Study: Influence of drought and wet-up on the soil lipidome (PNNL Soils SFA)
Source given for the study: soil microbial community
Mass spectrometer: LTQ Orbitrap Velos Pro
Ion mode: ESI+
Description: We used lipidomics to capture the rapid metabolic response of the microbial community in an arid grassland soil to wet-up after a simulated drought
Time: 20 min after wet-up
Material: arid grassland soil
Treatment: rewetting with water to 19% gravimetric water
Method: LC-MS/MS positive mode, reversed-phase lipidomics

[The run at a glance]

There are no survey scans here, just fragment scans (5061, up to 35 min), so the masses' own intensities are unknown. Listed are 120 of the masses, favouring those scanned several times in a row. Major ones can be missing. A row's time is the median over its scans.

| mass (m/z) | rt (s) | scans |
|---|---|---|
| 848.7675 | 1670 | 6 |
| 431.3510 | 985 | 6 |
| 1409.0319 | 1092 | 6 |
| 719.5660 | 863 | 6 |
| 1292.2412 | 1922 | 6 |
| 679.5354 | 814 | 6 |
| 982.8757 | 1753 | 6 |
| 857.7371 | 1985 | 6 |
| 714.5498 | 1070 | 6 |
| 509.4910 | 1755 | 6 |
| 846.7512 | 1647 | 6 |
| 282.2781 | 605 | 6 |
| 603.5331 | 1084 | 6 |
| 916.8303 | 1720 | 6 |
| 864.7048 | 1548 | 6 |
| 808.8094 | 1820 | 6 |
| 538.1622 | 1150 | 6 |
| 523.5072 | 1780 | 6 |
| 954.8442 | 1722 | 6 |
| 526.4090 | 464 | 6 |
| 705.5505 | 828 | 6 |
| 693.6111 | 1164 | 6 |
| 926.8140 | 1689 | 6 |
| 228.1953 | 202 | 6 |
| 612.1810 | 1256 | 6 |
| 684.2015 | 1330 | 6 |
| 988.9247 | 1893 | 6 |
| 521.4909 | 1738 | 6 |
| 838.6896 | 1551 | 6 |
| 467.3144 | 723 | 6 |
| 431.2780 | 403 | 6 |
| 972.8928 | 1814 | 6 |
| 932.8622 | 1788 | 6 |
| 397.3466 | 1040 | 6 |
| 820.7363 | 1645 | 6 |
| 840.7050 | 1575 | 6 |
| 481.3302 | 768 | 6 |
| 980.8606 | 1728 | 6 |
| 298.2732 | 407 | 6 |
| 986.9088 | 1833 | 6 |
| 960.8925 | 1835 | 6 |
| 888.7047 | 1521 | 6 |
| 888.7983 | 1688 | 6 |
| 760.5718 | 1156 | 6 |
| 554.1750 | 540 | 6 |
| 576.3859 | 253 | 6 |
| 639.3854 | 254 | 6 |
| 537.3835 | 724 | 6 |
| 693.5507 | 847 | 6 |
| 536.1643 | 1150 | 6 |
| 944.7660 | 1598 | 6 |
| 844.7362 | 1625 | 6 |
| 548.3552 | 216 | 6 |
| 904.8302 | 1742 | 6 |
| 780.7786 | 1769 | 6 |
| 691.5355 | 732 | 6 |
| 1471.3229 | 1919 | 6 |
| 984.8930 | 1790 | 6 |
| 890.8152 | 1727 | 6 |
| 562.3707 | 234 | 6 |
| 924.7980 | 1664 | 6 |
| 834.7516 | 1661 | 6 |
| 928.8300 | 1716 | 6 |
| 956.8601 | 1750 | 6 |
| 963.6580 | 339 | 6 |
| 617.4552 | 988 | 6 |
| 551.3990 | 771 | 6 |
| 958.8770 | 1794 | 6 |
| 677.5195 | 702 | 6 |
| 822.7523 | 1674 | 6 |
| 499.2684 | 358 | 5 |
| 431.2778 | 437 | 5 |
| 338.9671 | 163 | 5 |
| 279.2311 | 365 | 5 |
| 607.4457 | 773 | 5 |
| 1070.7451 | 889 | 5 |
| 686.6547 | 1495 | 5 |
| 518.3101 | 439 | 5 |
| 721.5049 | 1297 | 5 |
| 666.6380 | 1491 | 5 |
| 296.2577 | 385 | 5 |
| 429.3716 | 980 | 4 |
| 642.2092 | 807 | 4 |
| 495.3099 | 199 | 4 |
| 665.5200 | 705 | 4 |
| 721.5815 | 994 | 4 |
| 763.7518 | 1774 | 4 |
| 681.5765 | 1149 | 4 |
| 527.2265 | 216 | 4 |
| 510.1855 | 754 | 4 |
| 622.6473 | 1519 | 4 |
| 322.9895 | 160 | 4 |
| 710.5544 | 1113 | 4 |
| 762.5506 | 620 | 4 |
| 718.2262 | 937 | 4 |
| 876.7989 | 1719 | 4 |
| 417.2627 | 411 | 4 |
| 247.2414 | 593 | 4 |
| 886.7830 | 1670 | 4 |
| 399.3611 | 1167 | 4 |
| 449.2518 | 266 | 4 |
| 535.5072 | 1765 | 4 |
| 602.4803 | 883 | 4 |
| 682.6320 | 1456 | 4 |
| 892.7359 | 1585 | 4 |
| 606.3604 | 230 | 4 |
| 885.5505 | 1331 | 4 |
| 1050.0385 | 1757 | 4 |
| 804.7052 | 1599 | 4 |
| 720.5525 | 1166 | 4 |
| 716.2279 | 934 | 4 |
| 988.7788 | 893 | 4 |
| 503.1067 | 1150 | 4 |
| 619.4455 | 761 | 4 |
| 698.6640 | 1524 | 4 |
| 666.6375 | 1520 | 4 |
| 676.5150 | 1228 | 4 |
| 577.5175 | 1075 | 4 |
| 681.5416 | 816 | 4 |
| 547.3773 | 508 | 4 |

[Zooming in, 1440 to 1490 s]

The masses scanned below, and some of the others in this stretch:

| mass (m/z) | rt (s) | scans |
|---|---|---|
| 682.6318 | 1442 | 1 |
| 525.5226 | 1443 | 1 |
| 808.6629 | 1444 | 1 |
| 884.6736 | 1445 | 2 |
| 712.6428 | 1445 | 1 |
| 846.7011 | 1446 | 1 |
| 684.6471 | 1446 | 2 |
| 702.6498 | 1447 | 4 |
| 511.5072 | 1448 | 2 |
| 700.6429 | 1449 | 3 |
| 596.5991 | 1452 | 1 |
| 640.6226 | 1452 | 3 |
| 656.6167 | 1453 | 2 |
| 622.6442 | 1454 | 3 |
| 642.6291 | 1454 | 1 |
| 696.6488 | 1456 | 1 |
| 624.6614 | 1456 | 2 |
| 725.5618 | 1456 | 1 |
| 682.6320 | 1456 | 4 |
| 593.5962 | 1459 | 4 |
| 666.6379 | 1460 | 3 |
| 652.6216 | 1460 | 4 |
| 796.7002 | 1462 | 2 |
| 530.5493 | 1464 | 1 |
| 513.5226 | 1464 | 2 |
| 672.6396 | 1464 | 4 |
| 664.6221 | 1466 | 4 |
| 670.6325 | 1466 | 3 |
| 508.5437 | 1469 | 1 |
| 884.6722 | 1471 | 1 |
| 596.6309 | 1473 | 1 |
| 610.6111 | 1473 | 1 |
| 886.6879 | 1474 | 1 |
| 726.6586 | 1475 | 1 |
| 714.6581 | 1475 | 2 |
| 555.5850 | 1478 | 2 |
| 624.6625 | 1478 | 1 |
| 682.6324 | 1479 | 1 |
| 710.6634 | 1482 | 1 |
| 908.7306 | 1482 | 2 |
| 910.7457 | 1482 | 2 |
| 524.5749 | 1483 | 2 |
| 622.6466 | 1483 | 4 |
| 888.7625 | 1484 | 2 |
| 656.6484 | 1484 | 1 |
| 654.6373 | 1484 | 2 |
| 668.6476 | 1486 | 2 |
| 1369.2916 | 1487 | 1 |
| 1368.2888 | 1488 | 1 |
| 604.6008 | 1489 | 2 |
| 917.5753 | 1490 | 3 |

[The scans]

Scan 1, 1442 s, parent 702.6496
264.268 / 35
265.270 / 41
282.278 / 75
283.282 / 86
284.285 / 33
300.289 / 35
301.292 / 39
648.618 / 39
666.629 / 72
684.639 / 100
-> Composition C42H86NO6+; not identified further. What was isolated is the M+2 isotope of that ion.

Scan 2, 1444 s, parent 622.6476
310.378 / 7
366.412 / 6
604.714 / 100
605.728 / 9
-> Likely inorganic or metal-containing ion. A better scan would help confirm this.

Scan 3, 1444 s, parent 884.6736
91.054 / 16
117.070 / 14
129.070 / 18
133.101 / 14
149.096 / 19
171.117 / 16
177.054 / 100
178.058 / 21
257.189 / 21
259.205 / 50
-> Likely formula C57H86O6 ([M+NH4]+, ion C57H90NO6+). Likely class: Glycerolipids.
Peaks: 259.205 C18H27O+; 257.189 C18H25O+; 177.054 C10H9O3+; 171.117 C13H15+; 149.096 C10H13O+; 133.101 C10H13+; 129.070 C10H9+; 117.070 C9H9+; 91.054 C7H7+

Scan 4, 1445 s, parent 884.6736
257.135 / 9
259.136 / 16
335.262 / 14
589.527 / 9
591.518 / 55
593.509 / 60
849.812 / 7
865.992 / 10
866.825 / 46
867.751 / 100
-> Composition C57H90NO6+; not identified further. A better scan would help confirm this.

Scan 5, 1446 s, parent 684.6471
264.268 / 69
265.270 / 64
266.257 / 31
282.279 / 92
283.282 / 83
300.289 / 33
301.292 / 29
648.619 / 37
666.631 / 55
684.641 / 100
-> No annotation.

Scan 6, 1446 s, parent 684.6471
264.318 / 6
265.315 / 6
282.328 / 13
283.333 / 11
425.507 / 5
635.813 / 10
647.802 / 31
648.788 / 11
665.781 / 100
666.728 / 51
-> Tentative composition C42H86NO5+. Some main peaks are unassigned, so the spectrum may be mixed.

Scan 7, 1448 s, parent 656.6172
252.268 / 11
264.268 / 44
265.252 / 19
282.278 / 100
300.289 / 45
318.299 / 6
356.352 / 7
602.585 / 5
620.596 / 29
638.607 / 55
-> A weak lead: Cer 40:0;O4, C40H81NO5, [M+H]+.
Peaks: 638.607 C40H80NO4+ (H2O lost); 620.596 C40H78NO3+ (2 H2O lost); 602.585 C40H76NO2+ (3 H2O lost); 356.352 C22H46NO2+; 318.299 C18H40NO3+; 300.289 C18H38NO2+; 282.278 C18H36NO+; 265.252 C18H33O+; 264.268 C18H34N+; 252.268 C17H34N+

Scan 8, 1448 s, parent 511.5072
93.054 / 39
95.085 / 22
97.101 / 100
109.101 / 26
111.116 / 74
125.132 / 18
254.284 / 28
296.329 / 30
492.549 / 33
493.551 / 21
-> A weak lead: MG O-30:1, C33H66O3, [M+H]+.
Peaks: 125.132 C9H17+; 111.116 C8H15+; 109.101 C8H13+; 97.101 C7H13+; 95.085 C7H11+; 93.054 C3H9O3+

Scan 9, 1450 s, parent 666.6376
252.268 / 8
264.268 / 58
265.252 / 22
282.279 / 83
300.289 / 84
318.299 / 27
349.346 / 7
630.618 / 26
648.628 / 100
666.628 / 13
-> Composition C42H84NO4+; not identified further. Likely class: Sphingolipids.
Peaks: 648.628 C42H82NO3+ (H2O lost); 630.618 C42H80NO2+ (2 H2O lost); 349.346 C24H45O+; 318.299 C18H40NO3+; 300.289 C18H38NO2+; 282.279 C18H36NO+; 265.252 C18H33O+; 264.268 C18H34N+; 252.268 C17H34N+

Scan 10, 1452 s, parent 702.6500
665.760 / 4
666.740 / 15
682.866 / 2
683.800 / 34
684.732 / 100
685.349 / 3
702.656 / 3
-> Composition C42H86NO6+; not identified further. What was isolated is the M+2 isotope of that ion.

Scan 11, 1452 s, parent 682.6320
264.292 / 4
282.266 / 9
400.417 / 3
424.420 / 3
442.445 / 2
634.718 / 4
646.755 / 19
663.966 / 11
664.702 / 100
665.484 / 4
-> Likely inorganic or metal-containing ion.

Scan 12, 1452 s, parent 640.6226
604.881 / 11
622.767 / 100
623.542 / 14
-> Composition C40H82NO4+; not identified further. A better scan would help confirm this. Some main peaks are unassigned, so the spectrum may be mixed.

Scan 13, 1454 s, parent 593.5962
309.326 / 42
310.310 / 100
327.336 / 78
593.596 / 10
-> [M+H]+ of C38H76N2O2; probably CCCCCCCCCCCCCCCCCC(=O)NCCNC(=O)CCCCCCCCCCCCCCCCC or a near isomer. Likely class: Fatty Acyls.
Peaks: 593.596 precursor; 327.336 C20H43N2O+; 310.310 C20H40NO+; 309.326 C20H41N2+

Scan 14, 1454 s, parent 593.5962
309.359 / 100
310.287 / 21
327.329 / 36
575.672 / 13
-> Tentative composition C38H77N2O2+. A better scan would help confirm this. Some main peaks are unassigned, so the spectrum may be mixed.

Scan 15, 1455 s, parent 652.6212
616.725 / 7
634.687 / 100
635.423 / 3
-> Likely inorganic or metal-containing ion. A better scan would help confirm this.

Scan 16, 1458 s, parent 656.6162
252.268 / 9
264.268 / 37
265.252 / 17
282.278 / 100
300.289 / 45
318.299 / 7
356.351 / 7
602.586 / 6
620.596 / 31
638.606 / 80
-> A weak lead: Cer 40:0;O4, C40H81NO5, [M+H]+.
Peaks: 638.606 C40H80NO4+ (H2O lost); 620.596 C40H78NO3+ (2 H2O lost); 602.586 C40H76NO2+ (3 H2O lost); 356.351 C22H46NO2+; 318.299 C18H40NO3+; 300.289 C18H38NO2+; 282.278 C18H36NO+; 265.252 C18H33O+; 264.268 C18H34N+; 252.268 C17H34N+

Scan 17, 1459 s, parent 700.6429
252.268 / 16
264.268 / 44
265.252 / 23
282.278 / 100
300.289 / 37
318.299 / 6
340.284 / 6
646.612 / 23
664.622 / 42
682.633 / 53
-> Likely formula C42H85NO6 ([M+H]+, ion C42H86NO6+). Likely class: Sphingolipids.
Peaks: 682.633 C42H84NO5+ (H2O lost); 664.622 C42H82NO4+ (2 H2O lost); 646.612 C42H80NO3+ (3 H2O lost); 340.284 C20H38NO3+; 318.299 C18H40NO3+; 300.289 C18H38NO2+; 282.278 C18H36NO+; 265.252 C18H33O+; 264.268 C18H34N+; 252.268 C17H34N+

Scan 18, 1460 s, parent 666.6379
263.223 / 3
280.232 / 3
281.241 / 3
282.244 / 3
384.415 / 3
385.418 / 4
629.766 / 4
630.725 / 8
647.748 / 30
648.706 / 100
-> Tentative composition C42H84NO4+. Some main peaks are unassigned, so the spectrum may be mixed.

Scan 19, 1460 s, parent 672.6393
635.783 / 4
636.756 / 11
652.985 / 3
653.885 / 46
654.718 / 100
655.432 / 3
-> Tentative composition C41H84NO5+. What was isolated is the M+2 isotope of that ion.

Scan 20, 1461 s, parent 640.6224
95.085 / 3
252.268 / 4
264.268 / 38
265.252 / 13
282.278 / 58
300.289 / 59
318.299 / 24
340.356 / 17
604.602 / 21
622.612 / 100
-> Likely the lipid Cer 40:0;O3 (C40H81NO4, [M+H]+).
Peaks: 622.612 C40H80NO3+ (H2O lost); 604.602 C40H78NO2+ (2 H2O lost); 340.356 C22H46NO+; 318.299 C18H40NO3+; 300.289 C18H38NO2+; 282.278 C18H36NO+; 265.252 C18H33O+; 264.268 C18H34N+; 252.268 C17H34N+

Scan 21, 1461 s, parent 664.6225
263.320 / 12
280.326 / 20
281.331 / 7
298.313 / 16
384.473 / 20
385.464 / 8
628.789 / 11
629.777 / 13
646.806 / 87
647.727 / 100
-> Composition C42H82NO4+; not identified further. A better scan would help confirm this. Some main peaks are unassigned, so the spectrum may be mixed.

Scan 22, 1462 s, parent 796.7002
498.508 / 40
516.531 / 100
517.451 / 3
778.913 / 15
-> Composition C48H94NO7+; not identified further. A better scan would help confirm this.

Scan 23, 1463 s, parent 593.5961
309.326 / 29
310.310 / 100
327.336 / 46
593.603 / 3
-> [M+H]+ of C38H76N2O2; probably CCCCCCCCCCCCCCCCCC(=O)NCCNC(=O)CCCCCCCCCCCCCCCCC or a near isomer. Likely class: Fatty Acyls.
Peaks: 593.603 precursor; 327.336 C20H43N2O+; 310.310 C20H40NO+; 309.326 C20H41N2+

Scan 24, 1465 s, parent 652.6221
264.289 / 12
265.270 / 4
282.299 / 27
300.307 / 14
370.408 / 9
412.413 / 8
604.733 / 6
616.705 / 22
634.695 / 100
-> Tentative composition C41H82NO4+. Some main peaks are unassigned, so the spectrum may be mixed.

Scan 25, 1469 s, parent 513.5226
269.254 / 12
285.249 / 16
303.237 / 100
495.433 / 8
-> Composition C33H69O3+; not identified further. A better scan would help confirm this. Some main peaks are unassigned, so the spectrum may be mixed.

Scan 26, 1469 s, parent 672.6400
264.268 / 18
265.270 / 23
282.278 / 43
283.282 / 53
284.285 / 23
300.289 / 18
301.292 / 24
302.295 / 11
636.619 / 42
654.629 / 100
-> Tentative composition C41H84NO5+. What was isolated is the M+2 isotope of that ion.

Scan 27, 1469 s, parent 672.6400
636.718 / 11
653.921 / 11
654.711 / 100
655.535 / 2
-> Tentative composition C41H84NO5+. What was isolated is the M+2 isotope of that ion.

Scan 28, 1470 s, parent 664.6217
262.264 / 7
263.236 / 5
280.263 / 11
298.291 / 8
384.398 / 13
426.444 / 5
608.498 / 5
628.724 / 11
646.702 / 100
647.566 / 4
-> Composition C42H82NO4+; not identified further. A better scan would help confirm this. Some main peaks are unassigned, so the spectrum may be mixed.

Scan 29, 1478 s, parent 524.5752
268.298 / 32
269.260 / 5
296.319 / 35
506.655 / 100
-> Tentative composition C35H74NO+. A better scan would help confirm this.

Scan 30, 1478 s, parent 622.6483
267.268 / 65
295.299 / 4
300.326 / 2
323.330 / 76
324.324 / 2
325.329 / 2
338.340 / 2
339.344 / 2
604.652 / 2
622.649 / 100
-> Tentative composition C41H84NO2+.
Peaks: 622.649 precursor; 323.330 C22H43O+; 295.299 C20H39O+; 267.268 C18H35O+

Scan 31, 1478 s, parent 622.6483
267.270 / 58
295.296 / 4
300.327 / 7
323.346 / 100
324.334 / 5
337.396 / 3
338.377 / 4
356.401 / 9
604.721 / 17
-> Tentative composition C41H84NO2+. A better scan would help confirm this.

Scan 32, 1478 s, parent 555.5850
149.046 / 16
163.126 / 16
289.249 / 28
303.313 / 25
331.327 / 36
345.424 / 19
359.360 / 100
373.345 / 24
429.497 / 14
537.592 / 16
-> Composition C40H75+; not identified further. A better scan would help confirm this. Some main peaks are unassigned, so the spectrum may be mixed.

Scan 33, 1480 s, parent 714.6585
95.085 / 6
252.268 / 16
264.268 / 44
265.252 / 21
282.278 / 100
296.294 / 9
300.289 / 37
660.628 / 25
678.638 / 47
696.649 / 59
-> A weak lead: Cer 43:0;O5, C43H87NO6, [M+H]+.
Peaks: 696.649 C43H86NO5+ (H2O lost); 678.638 C43H84NO4+ (2 H2O lost); 660.628 C43H82NO3+ (3 H2O lost); 300.289 C18H38NO2+; 296.294 C19H38NO+; 282.278 C18H36NO+; 265.252 C18H33O+; 264.268 C18H34N+; 252.268 C17H34N+; 95.085 C7H11+

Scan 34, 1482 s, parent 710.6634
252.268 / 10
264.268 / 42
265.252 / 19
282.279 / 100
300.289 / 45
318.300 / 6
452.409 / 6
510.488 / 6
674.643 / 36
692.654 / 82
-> A weak lead: Cer 44:1;O4, C44H87NO5, [M+H]+.
Peaks: 692.654 C44H86NO4+ (H2O lost); 674.643 C44H84NO3+ (2 H2O lost); 510.488 C32H64NO3+; 452.409 C28H54NO3+; 318.300 C18H40NO3+; 300.289 C18H38NO2+; 282.279 C18H36NO+; 265.252 C18H33O+; 264.268 C18H34N+; 252.268 C17H34N+

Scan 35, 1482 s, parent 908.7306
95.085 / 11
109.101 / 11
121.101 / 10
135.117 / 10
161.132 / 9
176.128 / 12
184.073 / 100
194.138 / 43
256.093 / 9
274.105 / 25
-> Low-mass fragments fit 161.132 C12H17+, 135.117 C10H15+, 121.101 C9H13+, 109.101 C8H13+, 95.085 C7H11+.

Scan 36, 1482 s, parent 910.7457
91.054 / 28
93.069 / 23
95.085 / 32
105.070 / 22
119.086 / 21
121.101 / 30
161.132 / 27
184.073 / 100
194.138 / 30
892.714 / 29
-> Low-mass fragments fit 161.132 C12H17+, 121.101 C9H13+, 119.086 C9H11+, 105.070 C8H9+, 95.085 C7H11+, 93.069 C7H9+, 91.054 C7H7+.

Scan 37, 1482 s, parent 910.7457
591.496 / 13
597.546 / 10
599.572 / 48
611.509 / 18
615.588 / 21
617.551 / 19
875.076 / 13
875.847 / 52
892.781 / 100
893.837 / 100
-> Tentative composition C57H100NO7+. A better scan would help confirm this.

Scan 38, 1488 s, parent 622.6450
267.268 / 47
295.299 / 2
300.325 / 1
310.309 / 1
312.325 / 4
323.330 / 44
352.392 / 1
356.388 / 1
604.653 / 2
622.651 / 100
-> Tentative composition C41H84NO2+.
Peaks: 622.651 precursor; 323.330 C22H43O+; 312.325 C20H42NO+; 295.299 C20H39O+; 267.268 C18H35O+

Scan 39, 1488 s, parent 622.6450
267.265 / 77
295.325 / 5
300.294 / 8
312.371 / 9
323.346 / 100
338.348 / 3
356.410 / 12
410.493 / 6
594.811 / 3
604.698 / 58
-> Tentative composition C41H84NO2+. A better scan would help confirm this. Some main peaks are unassigned, so the spectrum may be mixed.

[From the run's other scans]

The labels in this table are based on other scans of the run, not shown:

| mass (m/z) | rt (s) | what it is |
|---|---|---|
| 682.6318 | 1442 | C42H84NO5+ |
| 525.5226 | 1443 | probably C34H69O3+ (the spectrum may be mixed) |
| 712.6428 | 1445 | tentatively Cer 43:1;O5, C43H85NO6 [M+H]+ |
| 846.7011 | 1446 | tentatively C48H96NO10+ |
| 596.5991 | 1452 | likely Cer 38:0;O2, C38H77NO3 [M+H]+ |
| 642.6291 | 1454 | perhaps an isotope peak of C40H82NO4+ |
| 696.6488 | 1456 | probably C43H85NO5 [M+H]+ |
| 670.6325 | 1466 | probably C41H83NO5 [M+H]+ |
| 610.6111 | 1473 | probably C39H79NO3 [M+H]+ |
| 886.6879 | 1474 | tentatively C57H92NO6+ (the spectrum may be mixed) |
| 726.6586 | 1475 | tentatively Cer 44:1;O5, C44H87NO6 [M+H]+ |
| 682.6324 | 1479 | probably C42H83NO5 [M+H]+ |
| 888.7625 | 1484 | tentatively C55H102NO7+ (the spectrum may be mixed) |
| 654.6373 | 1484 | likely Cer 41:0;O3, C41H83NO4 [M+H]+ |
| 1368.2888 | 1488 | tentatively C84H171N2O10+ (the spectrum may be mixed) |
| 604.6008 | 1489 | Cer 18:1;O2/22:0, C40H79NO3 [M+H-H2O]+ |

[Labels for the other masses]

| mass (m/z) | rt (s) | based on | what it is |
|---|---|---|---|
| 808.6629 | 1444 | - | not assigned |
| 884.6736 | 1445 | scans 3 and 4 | probably C57H86O6 [M+NH4]+ |
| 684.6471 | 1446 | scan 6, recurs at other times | tentatively C42H86NO5+ (the spectrum may be mixed) (perhaps background, or a peak's tail) |
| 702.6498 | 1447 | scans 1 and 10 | perhaps an isotope peak of C42H86NO6+ |
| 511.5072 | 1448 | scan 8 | tentatively MG O-30:1, C33H66O3 [M+H]+ |
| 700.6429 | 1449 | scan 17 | probably C42H85NO6 [M+H]+ |
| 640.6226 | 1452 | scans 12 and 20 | likely Cer 40:0;O3, C40H81NO4 [M+H]+ |
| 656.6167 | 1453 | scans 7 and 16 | tentatively Cer 40:0;O4, C40H81NO5 [M+H]+ |
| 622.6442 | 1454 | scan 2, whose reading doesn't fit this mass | not assigned |
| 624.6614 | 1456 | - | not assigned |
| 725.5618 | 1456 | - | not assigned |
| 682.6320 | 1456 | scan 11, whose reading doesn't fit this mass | not assigned |
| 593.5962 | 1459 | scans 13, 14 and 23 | likely CCCCCCCCCCCCCCCCCC(=O)NCCNC(=O)CCCCCCCCCCCCCCCCC or an isomer, C38H76N2O2 [M+H]+, usually a lab contaminant |
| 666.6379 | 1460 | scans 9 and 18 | C42H84NO4+ |
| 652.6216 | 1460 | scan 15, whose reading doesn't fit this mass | not assigned |
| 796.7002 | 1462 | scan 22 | probably C48H94NO7+ |
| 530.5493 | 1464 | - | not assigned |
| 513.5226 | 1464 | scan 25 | probably C33H69O3+ (the spectrum may be mixed) |
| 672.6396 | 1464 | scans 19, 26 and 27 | perhaps an isotope peak of C41H84NO5+ |
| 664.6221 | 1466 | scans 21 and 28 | probably C42H82NO4+ (the spectrum may be mixed) |
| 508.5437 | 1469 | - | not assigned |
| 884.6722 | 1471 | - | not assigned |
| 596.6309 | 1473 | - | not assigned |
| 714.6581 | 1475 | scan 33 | tentatively Cer 43:0;O5, C43H87NO6 [M+H]+ |
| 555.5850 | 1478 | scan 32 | probably C40H75+ (the spectrum may be mixed) |
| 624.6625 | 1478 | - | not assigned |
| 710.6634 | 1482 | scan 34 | tentatively Cer 44:1;O4, C44H87NO5 [M+H]+ |
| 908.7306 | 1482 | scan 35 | not assigned |
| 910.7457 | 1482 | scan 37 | tentatively C57H100NO7+ |
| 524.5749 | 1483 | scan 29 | tentatively C35H74NO+ |
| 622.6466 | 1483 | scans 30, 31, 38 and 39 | tentatively C41H84NO2+ |
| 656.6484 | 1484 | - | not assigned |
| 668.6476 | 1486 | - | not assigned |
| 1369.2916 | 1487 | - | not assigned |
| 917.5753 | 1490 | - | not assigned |